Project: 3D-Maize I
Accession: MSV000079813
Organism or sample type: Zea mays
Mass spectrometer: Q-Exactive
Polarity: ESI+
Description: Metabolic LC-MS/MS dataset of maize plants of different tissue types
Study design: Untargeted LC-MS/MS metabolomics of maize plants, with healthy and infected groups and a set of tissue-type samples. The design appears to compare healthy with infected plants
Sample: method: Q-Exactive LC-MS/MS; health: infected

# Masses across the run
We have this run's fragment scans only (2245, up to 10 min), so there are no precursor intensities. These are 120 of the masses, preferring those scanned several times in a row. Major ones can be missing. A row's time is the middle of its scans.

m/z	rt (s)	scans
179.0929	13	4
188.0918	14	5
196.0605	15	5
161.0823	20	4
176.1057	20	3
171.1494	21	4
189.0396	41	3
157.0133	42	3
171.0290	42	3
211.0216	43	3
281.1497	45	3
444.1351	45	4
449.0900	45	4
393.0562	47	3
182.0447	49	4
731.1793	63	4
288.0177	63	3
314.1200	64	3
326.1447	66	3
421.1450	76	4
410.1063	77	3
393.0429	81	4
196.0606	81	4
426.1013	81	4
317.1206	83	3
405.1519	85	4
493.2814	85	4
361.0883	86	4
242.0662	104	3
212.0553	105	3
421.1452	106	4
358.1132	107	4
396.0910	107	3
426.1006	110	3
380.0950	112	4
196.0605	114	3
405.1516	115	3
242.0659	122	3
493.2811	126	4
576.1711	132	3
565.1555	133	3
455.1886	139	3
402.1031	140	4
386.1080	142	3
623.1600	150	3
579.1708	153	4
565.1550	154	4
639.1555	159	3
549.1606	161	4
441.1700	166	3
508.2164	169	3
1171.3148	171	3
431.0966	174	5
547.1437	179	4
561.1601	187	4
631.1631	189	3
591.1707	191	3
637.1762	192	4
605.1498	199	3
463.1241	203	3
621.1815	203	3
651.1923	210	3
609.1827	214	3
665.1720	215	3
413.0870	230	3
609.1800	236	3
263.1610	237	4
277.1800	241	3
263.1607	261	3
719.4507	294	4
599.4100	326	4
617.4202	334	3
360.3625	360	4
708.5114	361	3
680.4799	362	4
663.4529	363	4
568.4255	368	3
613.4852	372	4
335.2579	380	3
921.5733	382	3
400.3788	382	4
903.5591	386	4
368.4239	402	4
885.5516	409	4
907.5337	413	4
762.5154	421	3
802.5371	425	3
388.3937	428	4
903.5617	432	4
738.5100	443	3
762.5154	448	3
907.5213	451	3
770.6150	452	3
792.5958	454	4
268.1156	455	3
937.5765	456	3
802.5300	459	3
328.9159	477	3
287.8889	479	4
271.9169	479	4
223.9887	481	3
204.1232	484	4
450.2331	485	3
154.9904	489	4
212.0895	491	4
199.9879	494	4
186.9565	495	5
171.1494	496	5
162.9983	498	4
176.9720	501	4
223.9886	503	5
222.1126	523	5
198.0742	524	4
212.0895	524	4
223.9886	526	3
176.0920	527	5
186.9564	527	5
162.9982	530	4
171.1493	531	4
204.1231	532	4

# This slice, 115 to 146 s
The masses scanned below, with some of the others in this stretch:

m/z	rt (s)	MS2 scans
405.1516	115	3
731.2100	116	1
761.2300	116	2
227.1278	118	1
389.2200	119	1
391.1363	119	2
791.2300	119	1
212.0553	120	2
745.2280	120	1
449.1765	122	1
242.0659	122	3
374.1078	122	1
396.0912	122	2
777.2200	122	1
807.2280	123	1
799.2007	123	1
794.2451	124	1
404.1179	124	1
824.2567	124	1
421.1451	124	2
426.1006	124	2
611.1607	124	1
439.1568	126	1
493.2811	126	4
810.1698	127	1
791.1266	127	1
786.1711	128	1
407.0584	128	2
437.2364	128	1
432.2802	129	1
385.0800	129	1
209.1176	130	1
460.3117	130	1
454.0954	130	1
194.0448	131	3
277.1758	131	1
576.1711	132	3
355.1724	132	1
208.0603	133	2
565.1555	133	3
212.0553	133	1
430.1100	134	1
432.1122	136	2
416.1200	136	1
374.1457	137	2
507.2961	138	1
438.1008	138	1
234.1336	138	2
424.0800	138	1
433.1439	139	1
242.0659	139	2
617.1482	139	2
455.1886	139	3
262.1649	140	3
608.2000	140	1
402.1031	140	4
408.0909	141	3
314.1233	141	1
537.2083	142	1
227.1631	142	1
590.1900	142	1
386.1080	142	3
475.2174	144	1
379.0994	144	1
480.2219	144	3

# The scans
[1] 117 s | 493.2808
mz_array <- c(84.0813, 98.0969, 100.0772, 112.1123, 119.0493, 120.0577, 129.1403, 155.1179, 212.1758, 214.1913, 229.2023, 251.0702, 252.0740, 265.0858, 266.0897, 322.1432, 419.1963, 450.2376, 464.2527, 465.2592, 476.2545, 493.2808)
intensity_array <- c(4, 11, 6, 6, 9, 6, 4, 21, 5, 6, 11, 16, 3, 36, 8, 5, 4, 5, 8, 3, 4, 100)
[M+H]+ of C28H36N4O4; a weak lead is O=C1C2c3cc(ccc3OC2c2ccc(O)cc2)C2CC(O)=NCCCN1CCCCNCCCN2 or something close to it. Class: 2-arylbenzofuran flavonoids.
Fragment ions:
493.2808 C28H37N4O4+ (precursor)
476.2545 C28H34N3O4+
450.2376 C26H32N3O4+
419.1963 C25H27N2O4+
265.0858 C17H13O3+
251.0702 C16H11O3+
229.2023 C11H25N4O+
214.1913 C11H24N3O+
212.1758 C11H22N3O+
155.1179 C8H15N2O+
120.0577 C8H8O+•
119.0493 C8H7O+
112.1123 C7H14N+
98.0969 C6H12N+
84.0813 C5H10N+
Ranked candidates for C28H36N4O4 [M+H]+:
0.35 O=C1C2c3cc(ccc3OC2c2ccc(O)cc2)C2CC(O)=NCCCN1CCCCNCCCN2
0.12 O=C1CC2NCCCNCCCCN(CCCN1)C(=O)C=Cc1ccc(O)c(c1)Oc1ccc2cc1
0.11 O=C1CC2NCCCNCCCCN(CCCN1)C(=O)C1c3c(cccc32)OC1c1ccc(O)cc1
0.06 O=C1CC2NCCCCNCCCN(CCCN1)C(=O)C1c3cc2ccc3OC1c1ccc(O)cc1
0.36 something else

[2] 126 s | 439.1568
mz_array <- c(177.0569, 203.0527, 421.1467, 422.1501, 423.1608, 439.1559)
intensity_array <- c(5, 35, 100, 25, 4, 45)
Ion formula probably C19H28NaO10+.
Fragment ions:
439.1559 C19H28NaO10+ (precursor)
421.1467 C19H26NaO9+
203.0527 C6H12NaO6+

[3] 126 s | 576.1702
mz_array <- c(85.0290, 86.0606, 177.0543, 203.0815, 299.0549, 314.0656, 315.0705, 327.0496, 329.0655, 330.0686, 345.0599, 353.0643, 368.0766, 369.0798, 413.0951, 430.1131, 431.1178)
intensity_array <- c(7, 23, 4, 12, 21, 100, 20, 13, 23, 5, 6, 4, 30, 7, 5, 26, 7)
Neutral losses: C6H10O4 to 430.1131. Fragments with one fitting formula: 86.0606 C4H8NO+, 85.0290 C4H5O2+.

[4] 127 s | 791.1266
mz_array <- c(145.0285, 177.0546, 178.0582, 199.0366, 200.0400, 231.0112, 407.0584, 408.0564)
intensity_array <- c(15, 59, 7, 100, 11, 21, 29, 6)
Ion formula probably C32H32NaO22+.
Fragment ions:
407.0584 C16H16NaO11+
231.0112 C6H8NaO8+
199.0366 C10H8NaO3+
177.0546 C10H9O3+
145.0285 C9H5O2+

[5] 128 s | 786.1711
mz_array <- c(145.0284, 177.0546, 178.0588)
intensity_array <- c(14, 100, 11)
Ion formula probably C32H36NO22+. This ion alone may not settle the call.
Fragment ions:
177.0546 C10H9O3+
145.0284 C9H5O2+

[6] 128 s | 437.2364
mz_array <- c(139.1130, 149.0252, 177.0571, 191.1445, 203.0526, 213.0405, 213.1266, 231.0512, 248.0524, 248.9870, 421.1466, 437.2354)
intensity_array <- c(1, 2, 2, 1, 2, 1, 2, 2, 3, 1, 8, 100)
The ion is C18H38NaO10+. This ion alone may not settle the call.

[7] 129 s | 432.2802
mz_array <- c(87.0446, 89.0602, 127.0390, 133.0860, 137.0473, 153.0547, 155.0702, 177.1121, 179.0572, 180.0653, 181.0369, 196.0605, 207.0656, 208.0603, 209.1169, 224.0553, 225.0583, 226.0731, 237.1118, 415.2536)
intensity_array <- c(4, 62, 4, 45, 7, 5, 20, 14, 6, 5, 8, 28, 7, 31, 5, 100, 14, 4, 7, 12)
Ion formula probably C18H42NO10+.
Fragment ions:
415.2536 C18H39O10+
237.1118 C13H17O4+
209.1169 C12H17O3+
207.0656 C11H11O4+
196.0605 C9H10NO4+
180.0653 C9H10NO3+
177.1121 C8H17O4+
155.0702 C8H11O3+
153.0547 C8H9O3+
133.0860 C6H13O3+
127.0390 C6H7O3+
89.0602 C4H9O2+
87.0446 C4H7O2+

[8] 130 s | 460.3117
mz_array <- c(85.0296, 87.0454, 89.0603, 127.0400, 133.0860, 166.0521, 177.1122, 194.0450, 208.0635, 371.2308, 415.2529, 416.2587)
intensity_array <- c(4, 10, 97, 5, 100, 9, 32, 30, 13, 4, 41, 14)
Tentatively PEG-10EO, CCOCCOCCOCCOCCOCCOCCOCCOCCOCCO (C20H42O10, [M+NH4]+). Class: Organooxygen compounds.
Fragment ions:
415.2529 C18H39O10+
177.1122 C8H17O4+
133.0860 C6H13O3+
127.0400 C6H7O3+
89.0603 C4H9O2+
Ranked candidates for C20H42O10 [M+NH4]+:
0.53 PEG-10EO, CCOCCOCCOCCOCCOCCOCCOCCOCCOCCO
0.47 something else

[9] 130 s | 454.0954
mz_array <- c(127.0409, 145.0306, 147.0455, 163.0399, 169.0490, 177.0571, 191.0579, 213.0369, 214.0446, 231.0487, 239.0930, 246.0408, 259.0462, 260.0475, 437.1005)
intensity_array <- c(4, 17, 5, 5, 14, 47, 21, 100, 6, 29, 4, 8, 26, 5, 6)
Likely formula C17H21NO12 ([M+Na]+, ion C17H21NNaO12+). This ion alone may not settle the call.
Fragment ions:
259.0462 C10H11O8+
246.0408 C12H8NO5+
231.0487 C7H12NaO7+
213.0369 C7H10NaO6+
191.0579 C10H9NO3+•
177.0571 C13H7N+•
169.0490 C8H9O4+
163.0399 C9H7O3+

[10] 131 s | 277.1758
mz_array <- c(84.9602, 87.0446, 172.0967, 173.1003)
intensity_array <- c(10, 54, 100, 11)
Ion formula probably C12H25N2O5+.
Fragment ions:
172.0967 C8H14NO3+
87.0446 C4H7O2+

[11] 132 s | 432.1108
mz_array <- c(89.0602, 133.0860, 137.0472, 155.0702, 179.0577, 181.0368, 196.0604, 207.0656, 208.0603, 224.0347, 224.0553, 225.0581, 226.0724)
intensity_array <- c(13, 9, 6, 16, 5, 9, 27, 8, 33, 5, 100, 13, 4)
Fragments with one fitting formula: 133.0860 C6H13O3+, 89.0602 C4H9O2+.

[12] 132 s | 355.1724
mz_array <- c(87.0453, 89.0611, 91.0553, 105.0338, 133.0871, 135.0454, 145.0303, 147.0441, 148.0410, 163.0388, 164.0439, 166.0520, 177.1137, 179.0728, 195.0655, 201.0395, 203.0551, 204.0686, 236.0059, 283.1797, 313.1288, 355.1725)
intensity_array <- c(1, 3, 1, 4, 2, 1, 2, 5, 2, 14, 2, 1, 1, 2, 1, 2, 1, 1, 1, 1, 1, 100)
Likely formula C16H28O7 ([M+Na]+, ion C16H28NaO7+).
Fragment ions:
355.1725 C16H28NaO7+ (precursor)
203.0551 C8H11O6+
201.0395 C8H9O6+
195.0655 C10H11O4+
163.0388 C9H7O3+
147.0441 C9H7O2+
133.0871 C6H13O3+
105.0338 C7H5O+
91.0553 C7H7+

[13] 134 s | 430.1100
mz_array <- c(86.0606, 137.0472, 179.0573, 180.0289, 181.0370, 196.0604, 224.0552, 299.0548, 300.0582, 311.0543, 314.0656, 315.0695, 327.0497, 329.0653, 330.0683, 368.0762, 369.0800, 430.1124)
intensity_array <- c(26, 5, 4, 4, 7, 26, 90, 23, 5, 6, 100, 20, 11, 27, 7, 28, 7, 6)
Fragments with one fitting formula: 86.0606 C4H8NO+. Tentative formulas, best first: C17H24N3O6S2+, score 0.28.

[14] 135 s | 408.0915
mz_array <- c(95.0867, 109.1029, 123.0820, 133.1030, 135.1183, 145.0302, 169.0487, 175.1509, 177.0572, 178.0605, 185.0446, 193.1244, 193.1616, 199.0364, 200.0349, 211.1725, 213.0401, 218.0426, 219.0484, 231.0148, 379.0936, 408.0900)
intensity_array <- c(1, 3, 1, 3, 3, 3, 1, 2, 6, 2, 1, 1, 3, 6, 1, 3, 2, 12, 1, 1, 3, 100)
Likely formula C16H19NO10 ([M+Na]+, ion C16H19NNaO10+). This ion alone may not settle the call.
Fragment ions:
408.0900 C16H19NNaO10+ (precursor)
231.0148 C8H7O8+
218.0426 C9H9NNaO4+
213.0401 C9H9O6+
200.0349 C11H6NO3+
199.0364 C10H8NaO3+
185.0446 C8H9O5+
177.0572 C13H7N+•
95.0867 C7H11+

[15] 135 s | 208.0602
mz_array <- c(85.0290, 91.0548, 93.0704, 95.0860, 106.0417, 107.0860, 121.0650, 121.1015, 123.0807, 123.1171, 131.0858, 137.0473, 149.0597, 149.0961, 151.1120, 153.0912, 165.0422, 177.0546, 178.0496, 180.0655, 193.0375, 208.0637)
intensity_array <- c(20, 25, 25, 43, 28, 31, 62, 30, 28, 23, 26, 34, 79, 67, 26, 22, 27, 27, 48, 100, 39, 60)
Neutral losses: CO to 180.0655, CH2O to 178.0496. Fragments with one fitting formula: 121.0650 C8H9O+, 93.0704 C7H9+, 91.0548 C7H7+, 85.0290 C4H5O2+. Often a marker: 91.0548 (benzyl or tropylium); isomers are possible.

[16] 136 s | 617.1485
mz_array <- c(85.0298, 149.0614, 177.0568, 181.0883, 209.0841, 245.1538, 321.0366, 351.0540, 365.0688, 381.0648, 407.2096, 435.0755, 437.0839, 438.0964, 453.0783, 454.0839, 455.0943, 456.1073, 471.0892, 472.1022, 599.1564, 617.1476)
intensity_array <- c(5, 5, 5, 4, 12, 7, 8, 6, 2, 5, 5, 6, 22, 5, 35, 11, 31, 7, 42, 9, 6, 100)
Likely 2''-O-rhamnosylisoorietin, CC1OC(OC2C(c3c(O)cc4oc(-c5ccc(O)c(O)c5)cc(=O)c4c3O)OC(CO)C(O)C2O)C(O)C(O)C1O or a close isomer (C27H30O15, [M+Na]+).
Fragment ions:
617.1476 C27H30NaO15+ (precursor)
472.1022 C23H20O11+•
471.0892 C21H20NaO11+
455.0943 C21H20NaO10+
453.0783 C21H18NaO10+
437.0839 C21H18NaO9+
435.0755 C14H20NaO14+
381.0648 C11H18NaO13+
365.0688 C11H18NaO12+
351.0540 C10H16NaO12+
321.0366 C16H10NaO6+
245.1538 C16H21O2+

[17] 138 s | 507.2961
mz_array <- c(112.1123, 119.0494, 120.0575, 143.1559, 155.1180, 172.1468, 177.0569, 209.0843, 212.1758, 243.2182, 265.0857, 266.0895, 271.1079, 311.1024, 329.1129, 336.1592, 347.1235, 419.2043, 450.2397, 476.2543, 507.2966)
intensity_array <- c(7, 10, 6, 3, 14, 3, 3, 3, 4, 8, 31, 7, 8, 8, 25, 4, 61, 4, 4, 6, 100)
Neutral losses: CH5N to 476.2543. Fragments with one fitting formula: 155.1180 C8H15N2O+, 112.1123 C7H14N+.

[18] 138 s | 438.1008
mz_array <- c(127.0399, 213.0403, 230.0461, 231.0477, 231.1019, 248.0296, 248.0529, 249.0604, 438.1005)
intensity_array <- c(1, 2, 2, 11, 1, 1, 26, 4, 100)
Likely formula C17H21NO11 ([M+Na]+, ion C17H21NNaO11+). This ion alone may not settle the call.
Fragment ions:
438.1005 C17H21NNaO11+ (precursor)
249.0604 C9H13O8+
248.0529 C10H11NNaO5+
231.1019 C14H15O3+
231.0477 C7H12NaO7+
230.0461 C12H8NO4+
213.0403 C9H9O6+
127.0399 C6H7O3+

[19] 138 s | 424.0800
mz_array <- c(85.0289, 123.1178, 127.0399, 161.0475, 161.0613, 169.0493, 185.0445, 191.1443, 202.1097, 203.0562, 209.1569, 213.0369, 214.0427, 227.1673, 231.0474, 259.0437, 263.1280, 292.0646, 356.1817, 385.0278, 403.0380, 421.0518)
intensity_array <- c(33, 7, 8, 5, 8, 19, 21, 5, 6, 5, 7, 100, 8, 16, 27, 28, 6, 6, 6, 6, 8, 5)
Fragments with one fitting formula: 85.0289 C4H5O2+. Tentative formulas, best first: C17H18N3O8S+, score 0.09.

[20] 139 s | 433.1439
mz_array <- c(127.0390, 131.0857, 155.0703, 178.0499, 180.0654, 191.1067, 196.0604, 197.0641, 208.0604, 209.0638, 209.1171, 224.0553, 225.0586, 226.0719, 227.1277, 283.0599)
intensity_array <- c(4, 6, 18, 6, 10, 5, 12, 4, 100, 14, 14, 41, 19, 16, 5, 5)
Elutes with scan 18, and together they fit one molecule, C17H21NO11, as [M+Na]+ there and [M+NH4]+ here. From this scan alone: Fragments with one fitting formula: 155.0703 C8H11O3+, 131.0857 C10H11+. Tentative formulas, best first: C21H25N2O6S+, score 0.24.

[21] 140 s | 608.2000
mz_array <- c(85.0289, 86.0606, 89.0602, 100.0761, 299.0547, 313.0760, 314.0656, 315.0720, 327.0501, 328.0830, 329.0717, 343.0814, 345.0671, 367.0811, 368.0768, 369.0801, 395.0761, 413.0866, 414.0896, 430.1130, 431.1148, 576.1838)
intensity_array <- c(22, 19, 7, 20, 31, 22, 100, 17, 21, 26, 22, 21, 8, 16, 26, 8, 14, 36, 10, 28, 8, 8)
Likely formula C28H33NO14 ([M+H]+, ion C28H34NO14+). A better scan would help confirm this.
Fragment ions:
430.1130 C21H20NO9+
413.0866 C21H17O9+
368.0768 C19H14NO7+
367.0811 C20H15O7+
345.0671 C10H17O13+
343.0814 C18H15O7+
329.0717 C10H17O12+
328.0830 C17H14NO6+
327.0501 C17H11O7+
315.0720 C13H15O9+
314.0656 C16H12NO6+
313.0760 C10H17O11+
299.0547 C16H11O6+
100.0761 C5H10NO+
89.0602 C4H9O2+
86.0606 C4H8NO+
85.0289 C4H5O2+

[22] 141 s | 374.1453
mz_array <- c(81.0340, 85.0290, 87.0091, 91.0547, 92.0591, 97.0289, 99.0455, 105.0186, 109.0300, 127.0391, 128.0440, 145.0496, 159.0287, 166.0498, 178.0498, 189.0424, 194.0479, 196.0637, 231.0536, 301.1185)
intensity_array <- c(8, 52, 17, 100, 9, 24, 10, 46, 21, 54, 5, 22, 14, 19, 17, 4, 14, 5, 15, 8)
[M+NH4]+ of C16H20O9; a weak lead is O=C(O)CC(=O)OCC1OC(OCc2ccccc2)C(O)C(O)C1O or something close to it. Class: Organooxygen compounds.
Fragment ions:
178.0498 C9H8NO3+
166.0498 C8H8NO3+
159.0287 C6H7O5+
145.0496 C6H9O4+
127.0391 C6H7O3+
105.0186 C3H5O4+
97.0289 C5H5O2+
91.0547 C7H7+
85.0290 C4H5O2+
81.0340 C5H5O+

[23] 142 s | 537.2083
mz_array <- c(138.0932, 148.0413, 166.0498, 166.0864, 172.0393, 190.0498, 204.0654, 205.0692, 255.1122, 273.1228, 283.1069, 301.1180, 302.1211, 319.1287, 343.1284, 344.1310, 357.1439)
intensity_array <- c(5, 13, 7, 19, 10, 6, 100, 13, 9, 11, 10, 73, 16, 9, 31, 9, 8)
Ion formula probably C25H33N2O11+.
Fragment ions:
357.1439 C19H21N2O5+
343.1284 C18H19N2O5+
319.1287 C16H19N2O5+
301.1180 C16H17N2O4+
283.1069 C16H15N2O3+
273.1228 C15H17N2O3+
255.1122 C15H15N2O2+
204.0654 C11H10NO3+
190.0498 C10H8NO3+
172.0393 C10H6NO2+
166.0864 C9H12NO2+
166.0498 C8H8NO3+

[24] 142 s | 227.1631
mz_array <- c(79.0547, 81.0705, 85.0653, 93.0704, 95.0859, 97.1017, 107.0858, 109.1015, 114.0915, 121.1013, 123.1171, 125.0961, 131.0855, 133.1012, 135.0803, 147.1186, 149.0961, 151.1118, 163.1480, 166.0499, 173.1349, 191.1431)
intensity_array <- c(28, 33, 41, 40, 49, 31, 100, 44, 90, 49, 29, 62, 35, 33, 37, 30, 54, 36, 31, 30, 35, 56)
Likely formula C13H22O3 ([M+H]+, ion C13H23O3+). A better scan would help confirm this.
Fragment ions:
191.1431 C13H19O+
163.1480 C12H19+
151.1118 C10H15O+
149.0961 C10H13O+
133.1012 C10H13+
131.0855 C10H11+
125.0961 C8H13O+
123.1171 C9H15+
121.1013 C9H13+
109.1015 C8H13+
107.0858 C8H11+
97.1017 C7H13+
95.0859 C7H11+
93.0704 C7H9+
85.0653 C5H9O+
81.0705 C6H9+
79.0547 C6H7+

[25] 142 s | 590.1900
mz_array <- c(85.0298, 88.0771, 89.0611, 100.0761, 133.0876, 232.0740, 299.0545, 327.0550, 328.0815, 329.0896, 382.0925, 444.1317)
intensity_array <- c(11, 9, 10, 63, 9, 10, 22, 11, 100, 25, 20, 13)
Appears at about the same time as scan 21, and together they fit one molecule, C28H33NO14, as [M+H]+ there and [M+H-H2O]+ here. Without that clue: Neutral losses: C6H10O4 to 444.1317. Fragments with one fitting formula: 100.0761 C5H10NO+.

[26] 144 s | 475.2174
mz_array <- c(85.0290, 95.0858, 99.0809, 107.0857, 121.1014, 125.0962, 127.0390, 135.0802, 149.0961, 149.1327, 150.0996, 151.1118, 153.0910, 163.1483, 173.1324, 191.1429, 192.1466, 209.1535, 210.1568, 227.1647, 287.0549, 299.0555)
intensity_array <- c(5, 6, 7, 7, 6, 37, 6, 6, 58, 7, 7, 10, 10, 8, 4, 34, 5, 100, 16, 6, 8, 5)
Likely formula C22H34O11 ([M+H]+, ion C22H35O11+).
Fragment ions:
227.1647 C13H23O3+
209.1535 C13H21O2+
191.1429 C13H19O+
173.1324 C13H17+
163.1483 C12H19+
153.0910 C9H13O2+
151.1118 C10H15O+
149.1327 C11H17+
149.0961 C10H13O+
135.0802 C9H11O+
127.0390 C6H7O3+
125.0962 C8H13O+
121.1014 C9H13+
107.0857 C8H11+
99.0809 C6H11O+
95.0858 C7H11+
85.0290 C4H5O2+

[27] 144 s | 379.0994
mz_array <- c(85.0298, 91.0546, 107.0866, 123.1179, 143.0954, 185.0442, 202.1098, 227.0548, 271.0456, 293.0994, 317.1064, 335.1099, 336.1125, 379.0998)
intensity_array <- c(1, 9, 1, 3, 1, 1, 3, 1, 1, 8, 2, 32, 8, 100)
[M+Na]+ of C16H20O9; a weak lead is O=C(O)CC(=O)OCC1OC(OCc2ccccc2)C(O)C(O)C1O or something close to it.
Fragment ions:
379.0998 C16H20NaO9+ (precursor)
335.1099 C15H20NaO7+
293.0994 C13H18NaO6+
271.0456 C11H11O8+
227.0548 C10H11O6+
185.0442 C8H9O5+
123.1179 C9H15+
107.0866 C8H11+
91.0546 C7H7+

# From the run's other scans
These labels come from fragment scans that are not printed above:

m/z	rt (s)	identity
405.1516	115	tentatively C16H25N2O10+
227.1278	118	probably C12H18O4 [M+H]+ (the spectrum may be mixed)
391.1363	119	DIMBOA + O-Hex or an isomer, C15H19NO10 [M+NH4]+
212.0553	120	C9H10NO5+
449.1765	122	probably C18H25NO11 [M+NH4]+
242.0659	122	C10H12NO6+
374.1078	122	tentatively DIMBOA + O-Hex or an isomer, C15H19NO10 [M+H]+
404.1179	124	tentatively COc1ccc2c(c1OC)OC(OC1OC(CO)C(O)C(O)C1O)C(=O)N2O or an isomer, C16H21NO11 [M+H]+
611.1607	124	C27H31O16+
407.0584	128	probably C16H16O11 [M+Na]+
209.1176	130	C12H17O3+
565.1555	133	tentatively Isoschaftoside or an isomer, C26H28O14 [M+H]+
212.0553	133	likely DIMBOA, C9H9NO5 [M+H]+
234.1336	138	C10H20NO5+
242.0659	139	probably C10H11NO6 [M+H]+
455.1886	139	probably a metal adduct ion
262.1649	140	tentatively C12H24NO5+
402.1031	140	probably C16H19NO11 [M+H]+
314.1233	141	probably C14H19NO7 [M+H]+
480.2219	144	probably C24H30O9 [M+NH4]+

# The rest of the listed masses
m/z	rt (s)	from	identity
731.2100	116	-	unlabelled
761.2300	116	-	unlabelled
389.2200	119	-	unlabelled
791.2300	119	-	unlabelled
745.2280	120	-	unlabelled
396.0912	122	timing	probably [M+Na]+ of the molecule that gives 391.1363 (DIMBOA + O-Hex or an isomer)
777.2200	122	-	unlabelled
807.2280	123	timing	probably [2M+H]+ of the molecule that gives 404.1179 (C16H21NO11)
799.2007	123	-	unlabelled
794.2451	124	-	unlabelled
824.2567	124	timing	probably [2M+NH4]+ of the molecule that gives 404.1179 (C16H21NO11)
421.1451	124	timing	probably [M+NH4]+ of the molecule that gives 404.1179 (C16H21NO11)
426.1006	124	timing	probably [M+Na]+ of the molecule that gives 404.1179 (C16H21NO11)
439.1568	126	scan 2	tentatively C19H28NaO10+
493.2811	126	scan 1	tentatively O=C1C2c3cc(ccc3OC2c2ccc(O)cc2)C2CC(O)=NCCCN1CCCCNCCCN2 or an isomer, C28H36N4O4 [M+H]+
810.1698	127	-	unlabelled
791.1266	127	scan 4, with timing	probably [2M+Na]+ of the molecule that gives 407.0584 (C16H16O11)
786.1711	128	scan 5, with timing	probably [2M+NH4]+ of the molecule that gives 407.0584 (C16H16O11)
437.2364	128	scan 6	probably C18H38NaO10+
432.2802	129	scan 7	tentatively C18H42NO10+
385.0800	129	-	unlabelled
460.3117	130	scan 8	tentatively PEG-10EO, C20H42O10 [M+NH4]+, usually a lab contaminant
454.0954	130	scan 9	probably C17H21NO12 [M+Na]+
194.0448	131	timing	probably [M+H-H2O]+ of the molecule that gives 212.0553 (likely DIMBOA)
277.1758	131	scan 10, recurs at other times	tentatively C12H25N2O5+ (perhaps background, or a peak's tail)
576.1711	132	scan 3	unlabelled
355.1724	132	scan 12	probably C16H28O7 [M+Na]+
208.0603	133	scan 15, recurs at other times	unlabelled (perhaps background, or a peak's tail)
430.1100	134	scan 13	unlabelled
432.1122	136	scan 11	unlabelled
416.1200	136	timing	probably [M+H]+ of the molecule that gives 438.1008 (C17H21NO11)
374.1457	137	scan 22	tentatively O=C(O)CC(=O)OCC1OC(OCc2ccccc2)C(O)C(O)C1O or an isomer, C16H20O9 [M+NH4]+
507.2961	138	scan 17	unlabelled
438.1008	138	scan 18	probably C17H21NO11 [M+Na]+
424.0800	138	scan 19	unlabelled
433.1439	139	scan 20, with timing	probably [M+NH4]+ of the molecule that gives 438.1008 (C17H21NO11)
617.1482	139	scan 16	likely 2''-O-rhamnosylisoorietin or an isomer, C27H30O15 [M+Na]+
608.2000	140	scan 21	probably C28H33NO14 [M+H]+
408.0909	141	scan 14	probably C16H19NO10 [M+Na]+
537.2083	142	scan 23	tentatively C25H33N2O11+
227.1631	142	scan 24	probably C13H22O3 [M+H]+
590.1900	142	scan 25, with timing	probably [M+H-H2O]+ of the molecule that gives 608.2000 (C28H33NO14)
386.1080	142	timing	probably [M+H]+ of the molecule that gives 408.0909 (C16H19NO10)
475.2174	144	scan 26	probably C22H34O11 [M+H]+
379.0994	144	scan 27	tentatively O=C(O)CC(=O)OCC1OC(OCc2ccccc2)C(O)C(O)C1O or an isomer, C16H20O9 [M+Na]+

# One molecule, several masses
- At 119 s, 2 masses probably come from one molecule, DIMBOA + O-Hex or an isomer (C15H19NO10): 391.1363 [M+NH4]+ and 396.0912 [M+Na]+.
- At 124 s, 5 masses probably come from one molecule, tentatively COc1ccc2c(c1OC)OC(OC1OC(CO)C(O)C(O)C1O)C(=O)N2O or an isomer (C16H21NO11): 404.1179 [M+H]+, 426.1006 [M+Na]+, 421.1451 [M+NH4]+, 807.2280 [2M+H]+ and 824.2567 [2M+NH4]+.
- At 128 s, 3 masses probably come from one molecule, C16H16O11: 407.0584 [M+Na]+, 791.1266 [2M+Na]+ and 786.1711 [2M+NH4]+.
- At 133 s, 2 masses probably come from one molecule, likely DIMBOA (C9H9NO5): 212.0553 [M+H]+ and 194.0448 [M+H-H2O]+.
- At 138 s, 3 masses probably come from one molecule, C17H21NO11: 438.1008 [M+Na]+, 416.1200 [M+H]+ and 433.1439 [M+NH4]+.
- At 140 s, 2 masses probably come from one molecule, C28H33NO14: 608.2000 [M+H]+ and 590.1900 [M+H-H2O]+.
- At 141 s, 2 masses probably come from one molecule, C16H19NO10: 408.0909 [M+Na]+ and 386.1080 [M+H]+.